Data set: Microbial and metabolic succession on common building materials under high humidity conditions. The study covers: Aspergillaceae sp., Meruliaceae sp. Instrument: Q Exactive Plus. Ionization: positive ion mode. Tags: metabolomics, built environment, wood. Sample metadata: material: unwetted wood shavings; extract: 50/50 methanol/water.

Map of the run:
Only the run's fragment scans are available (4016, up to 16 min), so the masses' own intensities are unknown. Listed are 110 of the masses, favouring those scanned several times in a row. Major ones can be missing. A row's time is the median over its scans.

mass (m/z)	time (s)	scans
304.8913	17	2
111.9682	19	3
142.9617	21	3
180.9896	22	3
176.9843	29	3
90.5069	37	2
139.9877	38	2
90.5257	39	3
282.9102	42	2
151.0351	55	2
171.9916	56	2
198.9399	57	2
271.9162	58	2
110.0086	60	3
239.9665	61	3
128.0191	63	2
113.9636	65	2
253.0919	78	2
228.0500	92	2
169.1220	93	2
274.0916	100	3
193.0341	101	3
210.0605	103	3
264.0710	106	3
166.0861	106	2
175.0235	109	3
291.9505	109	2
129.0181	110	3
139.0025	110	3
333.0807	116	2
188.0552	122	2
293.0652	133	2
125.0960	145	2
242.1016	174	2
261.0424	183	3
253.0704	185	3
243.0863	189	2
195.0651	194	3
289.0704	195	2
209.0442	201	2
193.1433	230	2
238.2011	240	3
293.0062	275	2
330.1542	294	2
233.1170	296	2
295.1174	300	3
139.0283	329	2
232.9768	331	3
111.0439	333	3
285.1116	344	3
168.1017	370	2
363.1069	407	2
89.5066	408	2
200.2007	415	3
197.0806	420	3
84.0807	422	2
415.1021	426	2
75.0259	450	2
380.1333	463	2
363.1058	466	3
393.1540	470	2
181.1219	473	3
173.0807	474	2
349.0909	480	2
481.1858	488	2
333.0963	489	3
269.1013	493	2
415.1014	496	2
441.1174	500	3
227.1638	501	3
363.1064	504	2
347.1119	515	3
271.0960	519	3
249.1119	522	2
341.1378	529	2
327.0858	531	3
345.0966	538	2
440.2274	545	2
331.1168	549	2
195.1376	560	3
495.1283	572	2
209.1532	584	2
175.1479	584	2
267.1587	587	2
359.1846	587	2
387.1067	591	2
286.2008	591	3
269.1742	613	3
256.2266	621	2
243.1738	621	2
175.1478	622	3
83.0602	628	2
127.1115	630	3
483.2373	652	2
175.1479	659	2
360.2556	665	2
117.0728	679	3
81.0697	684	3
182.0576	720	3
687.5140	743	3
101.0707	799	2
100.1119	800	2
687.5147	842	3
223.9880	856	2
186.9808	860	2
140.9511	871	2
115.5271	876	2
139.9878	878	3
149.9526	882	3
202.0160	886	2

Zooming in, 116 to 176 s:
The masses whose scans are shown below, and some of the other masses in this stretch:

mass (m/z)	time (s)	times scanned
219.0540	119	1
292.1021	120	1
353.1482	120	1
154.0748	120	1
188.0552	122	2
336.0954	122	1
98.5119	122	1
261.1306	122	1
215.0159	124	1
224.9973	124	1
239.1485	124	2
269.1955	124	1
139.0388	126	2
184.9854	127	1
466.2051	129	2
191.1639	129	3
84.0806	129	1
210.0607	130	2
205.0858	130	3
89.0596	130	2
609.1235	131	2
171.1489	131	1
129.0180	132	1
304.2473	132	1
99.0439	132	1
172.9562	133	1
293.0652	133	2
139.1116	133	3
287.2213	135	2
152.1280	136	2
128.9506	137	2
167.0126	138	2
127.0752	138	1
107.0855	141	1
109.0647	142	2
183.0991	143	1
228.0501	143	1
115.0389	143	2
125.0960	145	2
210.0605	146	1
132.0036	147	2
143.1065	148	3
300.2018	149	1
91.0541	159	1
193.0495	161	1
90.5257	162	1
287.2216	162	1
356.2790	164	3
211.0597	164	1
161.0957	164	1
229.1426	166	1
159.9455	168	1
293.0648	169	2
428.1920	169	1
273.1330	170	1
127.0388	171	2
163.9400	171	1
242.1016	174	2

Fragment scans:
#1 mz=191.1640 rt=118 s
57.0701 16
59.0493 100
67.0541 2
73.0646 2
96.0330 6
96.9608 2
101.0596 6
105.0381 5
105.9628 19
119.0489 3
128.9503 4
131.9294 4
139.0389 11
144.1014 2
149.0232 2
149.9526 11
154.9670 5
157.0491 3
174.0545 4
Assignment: C10H23O3+; most likely C10H22O3 as [M+H]+. No structure assigned.
Candidates for C10H22O3 [M+H]+, with the chance of each:
1-(1-butoxypropan-2-yloxy)propan-2-ol, CCCCOCC(C)OCC(C)O 18%
2-(2-butoxypropoxy)propan-1-ol, CCCCOC(C)COC(C)CO 5%
other 77%
Annotated peaks:
101.0596 C5H9O2+
59.0493 C3H7O+
57.0701 C4H9+

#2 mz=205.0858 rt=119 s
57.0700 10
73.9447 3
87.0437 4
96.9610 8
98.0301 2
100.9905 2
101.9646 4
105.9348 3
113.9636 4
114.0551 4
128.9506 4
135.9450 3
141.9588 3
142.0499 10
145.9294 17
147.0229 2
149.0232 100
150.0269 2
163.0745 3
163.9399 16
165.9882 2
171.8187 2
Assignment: Tentatively Monobutyl phthalate, CCCCOC(=O)c1ccccc1C(=O)O or a related isomer (C12H14O4, [M+H-H2O]+).
Candidates for C12H14O4 [M+H-H2O]+, with the chance of each:
Monobutyl phthalate, CCCCOC(=O)c1ccccc1C(=O)O 26%
other 74%
Annotated peaks:
149.0232 C8H5O3+
87.0437 C4H7O2+
57.0700 C4H9+

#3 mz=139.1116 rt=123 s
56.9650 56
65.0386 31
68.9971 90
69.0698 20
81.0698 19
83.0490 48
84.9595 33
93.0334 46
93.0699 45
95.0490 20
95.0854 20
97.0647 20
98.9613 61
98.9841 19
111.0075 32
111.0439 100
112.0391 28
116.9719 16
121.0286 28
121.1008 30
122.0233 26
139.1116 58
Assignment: Composition C9H15O+; not identified further. Much of the strong signal is not assigned to this ion.

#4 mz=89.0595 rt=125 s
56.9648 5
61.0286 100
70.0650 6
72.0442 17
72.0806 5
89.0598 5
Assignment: Tentatively Ethyl acetate, CCOC(C)=O or a related isomer (C4H8O2, [M+H]+).
Candidates for C4H8O2 [M+H]+, with the chance of each:
Ethyl acetate, CCOC(C)=O 42%
other 58%
Annotated peaks:
89.0598 C4H9O2+ precursor
61.0286 C2H5O2+

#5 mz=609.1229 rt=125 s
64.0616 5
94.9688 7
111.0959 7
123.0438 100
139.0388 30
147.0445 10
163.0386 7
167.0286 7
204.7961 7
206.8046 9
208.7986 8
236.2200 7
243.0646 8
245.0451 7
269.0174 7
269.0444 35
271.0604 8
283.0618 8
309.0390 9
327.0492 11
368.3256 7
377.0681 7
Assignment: C30H25O14+; most likely C30H24O14 as [M+H]+. No structure assigned. Class: Flavonoids.
Annotated peaks:
327.0492 C17H11O7+
309.0390 C17H9O6+
271.0604 C15H11O5+
269.0444 C15H9O5+
243.0646 C14H11O4+
163.0386 C9H7O3+
147.0445 C9H7O2+
139.0388 C7H7O3+
123.0438 C7H7O2+

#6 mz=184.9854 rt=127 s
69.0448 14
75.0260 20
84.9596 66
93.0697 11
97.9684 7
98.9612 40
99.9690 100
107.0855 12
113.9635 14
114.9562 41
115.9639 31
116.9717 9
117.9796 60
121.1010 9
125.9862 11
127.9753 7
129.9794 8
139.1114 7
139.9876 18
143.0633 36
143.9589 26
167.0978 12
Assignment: Likely inorganic or metal-containing ion.

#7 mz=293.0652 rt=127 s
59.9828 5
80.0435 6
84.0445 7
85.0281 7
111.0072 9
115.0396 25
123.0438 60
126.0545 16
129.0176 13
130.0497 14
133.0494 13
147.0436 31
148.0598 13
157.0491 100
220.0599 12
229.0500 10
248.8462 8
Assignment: C14H13O7+; most likely C14H12O7 as [M+H]+. No structure assigned.
Annotated peaks:
229.0500 C13H9O4+
157.0491 C7H9O4+
147.0436 C9H7O2+
129.0176 C5H5O4+
123.0438 C7H7O2+
115.0396 C5H7O3+
111.0072 C5H3O3+
85.0281 C4H5O2+

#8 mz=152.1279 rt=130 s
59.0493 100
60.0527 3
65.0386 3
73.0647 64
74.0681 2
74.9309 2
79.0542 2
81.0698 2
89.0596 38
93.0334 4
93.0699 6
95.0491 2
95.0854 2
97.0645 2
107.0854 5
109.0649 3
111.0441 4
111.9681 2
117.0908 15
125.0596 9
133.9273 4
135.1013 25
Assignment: C6H18NO3+; most likely C6H14O3 as [M+NH4]+. No structure assigned.
Annotated peaks:
135.1013 C6H15O3+
117.0908 C6H13O2+
89.0596 C4H9O2+
73.0647 C4H9O+
59.0493 C3H7O+

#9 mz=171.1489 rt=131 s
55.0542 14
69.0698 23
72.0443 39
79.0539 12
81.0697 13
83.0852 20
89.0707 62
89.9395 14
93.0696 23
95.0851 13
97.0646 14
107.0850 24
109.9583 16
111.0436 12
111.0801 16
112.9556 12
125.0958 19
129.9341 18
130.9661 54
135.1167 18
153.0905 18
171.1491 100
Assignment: Tentatively 3-Cyclohexyl-1,1-dimethylurea, CN(C)C(=O)NC1CCCCC1 or a related isomer (C9H18N2O, [M+H]+).
Candidates for C9H18N2O [M+H]+, with the chance of each:
3-Cyclohexyl-1,1-dimethylurea, CN(C)C(=O)NC1CCCCC1 40%
other 60%
Annotated peaks:
171.1491 C9H19N2O+ precursor
125.0958 C8H13O+
111.0801 C7H11O+
107.0850 C8H11+
97.0646 C6H9O+
95.0851 C7H11+
93.0696 C7H9+
89.0707 C3H9N2O+
83.0852 C6H11+
81.0697 C6H9+
79.0539 C6H7+
72.0443 C3H6NO+
69.0698 C5H9+
55.0542 C4H7+

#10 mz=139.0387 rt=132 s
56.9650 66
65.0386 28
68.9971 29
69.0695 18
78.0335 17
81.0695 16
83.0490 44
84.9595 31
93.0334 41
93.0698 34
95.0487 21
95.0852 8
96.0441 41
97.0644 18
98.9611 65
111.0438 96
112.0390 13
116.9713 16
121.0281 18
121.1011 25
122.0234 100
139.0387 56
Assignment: Composition C7H7O3+; not identified further. Much of the strong signal is not assigned to this ion.

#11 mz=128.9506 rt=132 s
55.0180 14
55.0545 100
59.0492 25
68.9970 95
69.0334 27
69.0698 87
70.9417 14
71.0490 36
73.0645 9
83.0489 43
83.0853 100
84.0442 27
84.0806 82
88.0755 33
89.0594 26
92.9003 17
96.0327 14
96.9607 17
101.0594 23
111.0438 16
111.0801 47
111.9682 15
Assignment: No confident formula. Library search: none.

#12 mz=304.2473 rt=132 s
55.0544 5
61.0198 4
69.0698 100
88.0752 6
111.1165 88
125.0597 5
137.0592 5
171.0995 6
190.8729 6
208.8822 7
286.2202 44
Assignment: [M+NH4]+ of C16H30O4; best candidate, uncertain: 2,2,4-Trimethyl-1,3-pentadienol diisobutyrate, CC(C)C(=O)OCC(C)(C)C(OC(=O)C(C)C)C(C)C.
Candidates for C16H30O4 [M+NH4]+, with the chance of each:
2,2,4-Trimethyl-1,3-pentadienol diisobutyrate, CC(C)C(=O)OCC(C)(C)C(OC(=O)C(C)C)C(C)C 65%
other 35%
Annotated peaks:
137.0592 C8H9O2+
125.0597 C7H9O2+
111.1165 C8H15+
69.0698 C5H9+
55.0544 C4H7+

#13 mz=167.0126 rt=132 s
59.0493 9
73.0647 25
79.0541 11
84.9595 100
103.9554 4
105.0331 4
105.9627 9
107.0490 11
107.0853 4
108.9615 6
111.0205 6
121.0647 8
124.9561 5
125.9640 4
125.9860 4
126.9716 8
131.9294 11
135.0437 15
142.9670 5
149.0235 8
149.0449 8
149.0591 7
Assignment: Low-mass fragments fit 59.0493 C3H7O+. No confident formula. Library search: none.

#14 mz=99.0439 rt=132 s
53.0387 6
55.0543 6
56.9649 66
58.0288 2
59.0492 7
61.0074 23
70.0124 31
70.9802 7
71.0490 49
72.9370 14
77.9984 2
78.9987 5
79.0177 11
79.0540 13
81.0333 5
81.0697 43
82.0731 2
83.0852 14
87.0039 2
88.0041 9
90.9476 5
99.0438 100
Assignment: Ion formula probably C5H7O2+. This scan alone may not settle the call.

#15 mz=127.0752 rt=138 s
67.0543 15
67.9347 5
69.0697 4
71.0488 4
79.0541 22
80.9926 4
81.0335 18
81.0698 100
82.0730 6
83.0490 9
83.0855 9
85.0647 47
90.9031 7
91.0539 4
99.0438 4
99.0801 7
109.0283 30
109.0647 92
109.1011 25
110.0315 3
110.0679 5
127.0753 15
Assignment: C7H11O2+; most likely C7H10O2 as [M+H]+. No structure assigned.
Candidates for C7H10O2 [M+H]+, with the chance of each:
2-oxohept-3-enal, CCCC=CC(=O)C=O 8%
5-propylfuran-3-one, CCCC1=CC(=O)CO1 6%
2-propylbut-2-enedial, CCCC(C=O)=CC=O 4%
4-oxohept-2-enal, CCCC(=O)C=CC=O 4%
other 78%
Annotated peaks:
127.0753 C7H11O2+ precursor
109.0647 C7H9O+
99.0801 C6H11O+
91.0539 C7H7+
85.0647 C5H9O+
83.0855 C6H11+
83.0490 C5H7O+
81.0698 C6H9+
81.0335 C5H5O+
79.0541 C6H7+
69.0697 C5H9+
67.0543 C5H7+

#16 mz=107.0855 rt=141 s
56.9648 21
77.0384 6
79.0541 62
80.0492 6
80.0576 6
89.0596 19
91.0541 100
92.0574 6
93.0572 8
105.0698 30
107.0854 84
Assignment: Composition C8H11+; not identified further.
Candidates for C8H12O [M+H-H2O]+, with the chance of each:
2,5-dimethylcyclohexa-2,4-dien-1-ol, CC1=CC=C(C)C(O)C1 7%
1,5-dimethylcyclohexa-2,4-dien-1-ol, CC1=CC=CC(C)(O)C1 6%
1,4-dimethylcyclohexa-2,4-dien-1-ol, CC1=CCC(C)(O)C=C1 5%
other 82%
Annotated peaks:
107.0854 C8H11+ precursor
91.0541 C7H7+
79.0541 C6H7+
77.0384 C6H5+

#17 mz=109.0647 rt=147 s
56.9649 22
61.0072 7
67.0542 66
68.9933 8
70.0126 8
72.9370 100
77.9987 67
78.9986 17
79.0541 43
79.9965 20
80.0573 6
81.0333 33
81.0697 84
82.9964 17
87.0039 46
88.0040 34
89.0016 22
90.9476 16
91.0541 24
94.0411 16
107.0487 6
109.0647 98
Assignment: Ion formula probably C7H9O+. The call may need more than this one scan.

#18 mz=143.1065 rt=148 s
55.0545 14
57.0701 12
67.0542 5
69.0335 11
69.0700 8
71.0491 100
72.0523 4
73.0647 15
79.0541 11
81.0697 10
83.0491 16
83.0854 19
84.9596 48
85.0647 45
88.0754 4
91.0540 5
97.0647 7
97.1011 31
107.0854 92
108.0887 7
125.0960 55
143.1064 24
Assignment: Composition C8H15O2+; not identified further.
Annotated peaks:
143.1064 C8H15O2+ precursor
125.0960 C8H13O+
107.0854 C8H11+
97.1011 C7H13+
97.0647 C6H9O+
91.0540 C7H7+
85.0647 C5H9O+
83.0854 C6H11+
83.0491 C5H7O+
81.0697 C6H9+
79.0541 C6H7+
73.0647 C4H9O+
71.0491 C4H7O+
69.0700 C5H9+
69.0335 C4H5O+
67.0542 C5H7+
57.0701 C4H9+
55.0545 C4H7+

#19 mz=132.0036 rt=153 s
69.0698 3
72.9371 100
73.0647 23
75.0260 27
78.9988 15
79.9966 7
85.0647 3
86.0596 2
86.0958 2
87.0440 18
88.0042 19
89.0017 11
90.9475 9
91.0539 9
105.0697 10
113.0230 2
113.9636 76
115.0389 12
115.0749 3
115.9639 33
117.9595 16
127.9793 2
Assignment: No confident formula. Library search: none.

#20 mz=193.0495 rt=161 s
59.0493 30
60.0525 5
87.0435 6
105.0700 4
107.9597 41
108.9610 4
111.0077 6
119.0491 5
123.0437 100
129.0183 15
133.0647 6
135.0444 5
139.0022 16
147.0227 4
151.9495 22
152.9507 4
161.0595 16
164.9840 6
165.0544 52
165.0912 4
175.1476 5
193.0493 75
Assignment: Composition C10H9O4+; not identified further.
Annotated peaks:
193.0493 C10H9O4+ precursor
165.0544 C9H9O3+
135.0444 C8H7O2+
129.0183 C5H5O4+
123.0437 C7H7O2+
119.0491 C8H7O+
111.0077 C5H3O3+
105.0700 C8H9+

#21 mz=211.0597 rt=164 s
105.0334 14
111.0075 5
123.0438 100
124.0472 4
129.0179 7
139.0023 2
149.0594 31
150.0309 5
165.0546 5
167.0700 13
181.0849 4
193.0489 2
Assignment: Composition C10H11O5+; not identified further.
Annotated peaks:
167.0700 C9H11O3+
165.0546 C9H9O3+
149.0594 C9H9O2+
129.0179 C5H5O4+
123.0438 C7H7O2+
111.0075 C5H3O3+
105.0334 C7H5O+

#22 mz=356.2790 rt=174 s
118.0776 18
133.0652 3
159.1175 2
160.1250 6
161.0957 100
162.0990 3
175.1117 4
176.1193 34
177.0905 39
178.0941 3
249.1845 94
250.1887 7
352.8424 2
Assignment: [M+NH4]+ of C20H34O4; best candidate, uncertain: 1,4-bis(2-tert-butylperoxypropan-2-yl)benzene, CC(C)(C)OOC(C)(C)c1ccc(C(C)(C)OOC(C)(C)C)cc1.
Candidates for C20H34O4 [M+NH4]+, with the chance of each:
1,4-bis(2-tert-butylperoxypropan-2-yl)benzene, CC(C)(C)OOC(C)(C)c1ccc(C(C)(C)OOC(C)(C)C)cc1 57%
other 43%
Annotated peaks:
177.0905 C11H13O2+
176.1193 C12H16O+•
161.0957 C11H13O+
118.0776 C9H10+•

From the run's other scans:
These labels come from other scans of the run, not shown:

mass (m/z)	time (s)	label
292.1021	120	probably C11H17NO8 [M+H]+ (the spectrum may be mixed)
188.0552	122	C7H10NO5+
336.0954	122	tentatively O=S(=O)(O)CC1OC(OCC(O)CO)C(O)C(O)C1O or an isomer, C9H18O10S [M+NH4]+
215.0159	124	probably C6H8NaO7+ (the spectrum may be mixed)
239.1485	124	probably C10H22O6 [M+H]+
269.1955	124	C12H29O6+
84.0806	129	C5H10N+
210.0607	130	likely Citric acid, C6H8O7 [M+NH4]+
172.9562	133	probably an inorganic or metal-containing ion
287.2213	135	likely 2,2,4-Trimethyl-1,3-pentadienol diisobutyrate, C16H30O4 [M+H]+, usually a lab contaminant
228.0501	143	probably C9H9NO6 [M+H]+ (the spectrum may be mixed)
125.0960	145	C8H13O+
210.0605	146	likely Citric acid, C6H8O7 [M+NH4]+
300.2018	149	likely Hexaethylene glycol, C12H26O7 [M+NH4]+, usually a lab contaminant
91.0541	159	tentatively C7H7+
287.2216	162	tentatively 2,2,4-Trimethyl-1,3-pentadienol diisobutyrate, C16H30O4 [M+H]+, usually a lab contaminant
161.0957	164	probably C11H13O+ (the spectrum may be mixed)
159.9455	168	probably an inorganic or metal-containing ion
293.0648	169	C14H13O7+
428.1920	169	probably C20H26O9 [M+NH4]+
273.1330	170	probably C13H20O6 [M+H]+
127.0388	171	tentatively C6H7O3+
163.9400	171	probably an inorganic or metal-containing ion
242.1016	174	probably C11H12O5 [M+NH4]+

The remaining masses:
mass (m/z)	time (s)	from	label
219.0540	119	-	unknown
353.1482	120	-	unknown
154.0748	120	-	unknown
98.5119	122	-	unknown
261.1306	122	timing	probably [M+Na]+ of the molecule that gives 239.1485 (C10H22O6)
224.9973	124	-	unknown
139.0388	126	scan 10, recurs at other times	probably C7H7O3+ (the spectrum may be mixed) (perhaps background, or a peak's tail)
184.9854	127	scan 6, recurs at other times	probably an inorganic or metal-containing ion (perhaps background, or a peak's tail)
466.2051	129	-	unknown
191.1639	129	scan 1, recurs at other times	probably C10H22O3 [M+H]+ (perhaps background, or a peak's tail)
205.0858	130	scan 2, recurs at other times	tentatively Monobutyl phthalate or an isomer, C12H14O4 [M+H-H2O]+, usually a lab contaminant (perhaps background, or a peak's tail)
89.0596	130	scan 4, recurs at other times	tentatively Ethyl acetate or an isomer, C4H8O2 [M+H]+, usually a lab contaminant (perhaps background, or a peak's tail)
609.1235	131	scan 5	probably C30H24O14 [M+H]+
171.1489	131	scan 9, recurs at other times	tentatively 3-Cyclohexyl-1,1-dimethylurea or an isomer, C9H18N2O [M+H]+ (perhaps background, or a peak's tail)
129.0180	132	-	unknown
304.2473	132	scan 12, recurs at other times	tentatively 2,2,4-Trimethyl-1,3-pentadienol diisobutyrate, C16H30O4 [M+NH4]+, usually a lab contaminant (perhaps background, or a peak's tail)
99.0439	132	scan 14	tentatively C5H7O2+
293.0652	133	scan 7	probably C14H12O7 [M+H]+
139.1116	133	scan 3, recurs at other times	probably C9H15O+ (the spectrum may be mixed) (perhaps background, or a peak's tail)
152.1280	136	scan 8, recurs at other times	probably C6H14O3 [M+NH4]+ (perhaps background, or a peak's tail)
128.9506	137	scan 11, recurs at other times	unknown (perhaps background, or a peak's tail)
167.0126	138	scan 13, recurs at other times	unknown (perhaps background, or a peak's tail)
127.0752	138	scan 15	probably C7H10O2 [M+H]+
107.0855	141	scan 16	C8H11+
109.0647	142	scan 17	tentatively C7H9O+
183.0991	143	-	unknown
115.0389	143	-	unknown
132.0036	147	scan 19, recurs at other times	unknown (perhaps background, or a peak's tail)
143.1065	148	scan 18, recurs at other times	C8H15O2+ (perhaps background, or a peak's tail)
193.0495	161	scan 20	C10H9O4+
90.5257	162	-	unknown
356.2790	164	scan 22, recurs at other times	tentatively 1,4-bis(2-tert-butylperoxypropan-2-yl)benzene, C20H34O4 [M+NH4]+, usually a lab contaminant (perhaps background, or a peak's tail)
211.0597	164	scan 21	C10H11O5+
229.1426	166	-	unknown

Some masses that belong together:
- At 124 s, 2 masses probably come from one molecule, C10H22O6: 239.1485 [M+H]+ and 261.1306 [M+Na]+.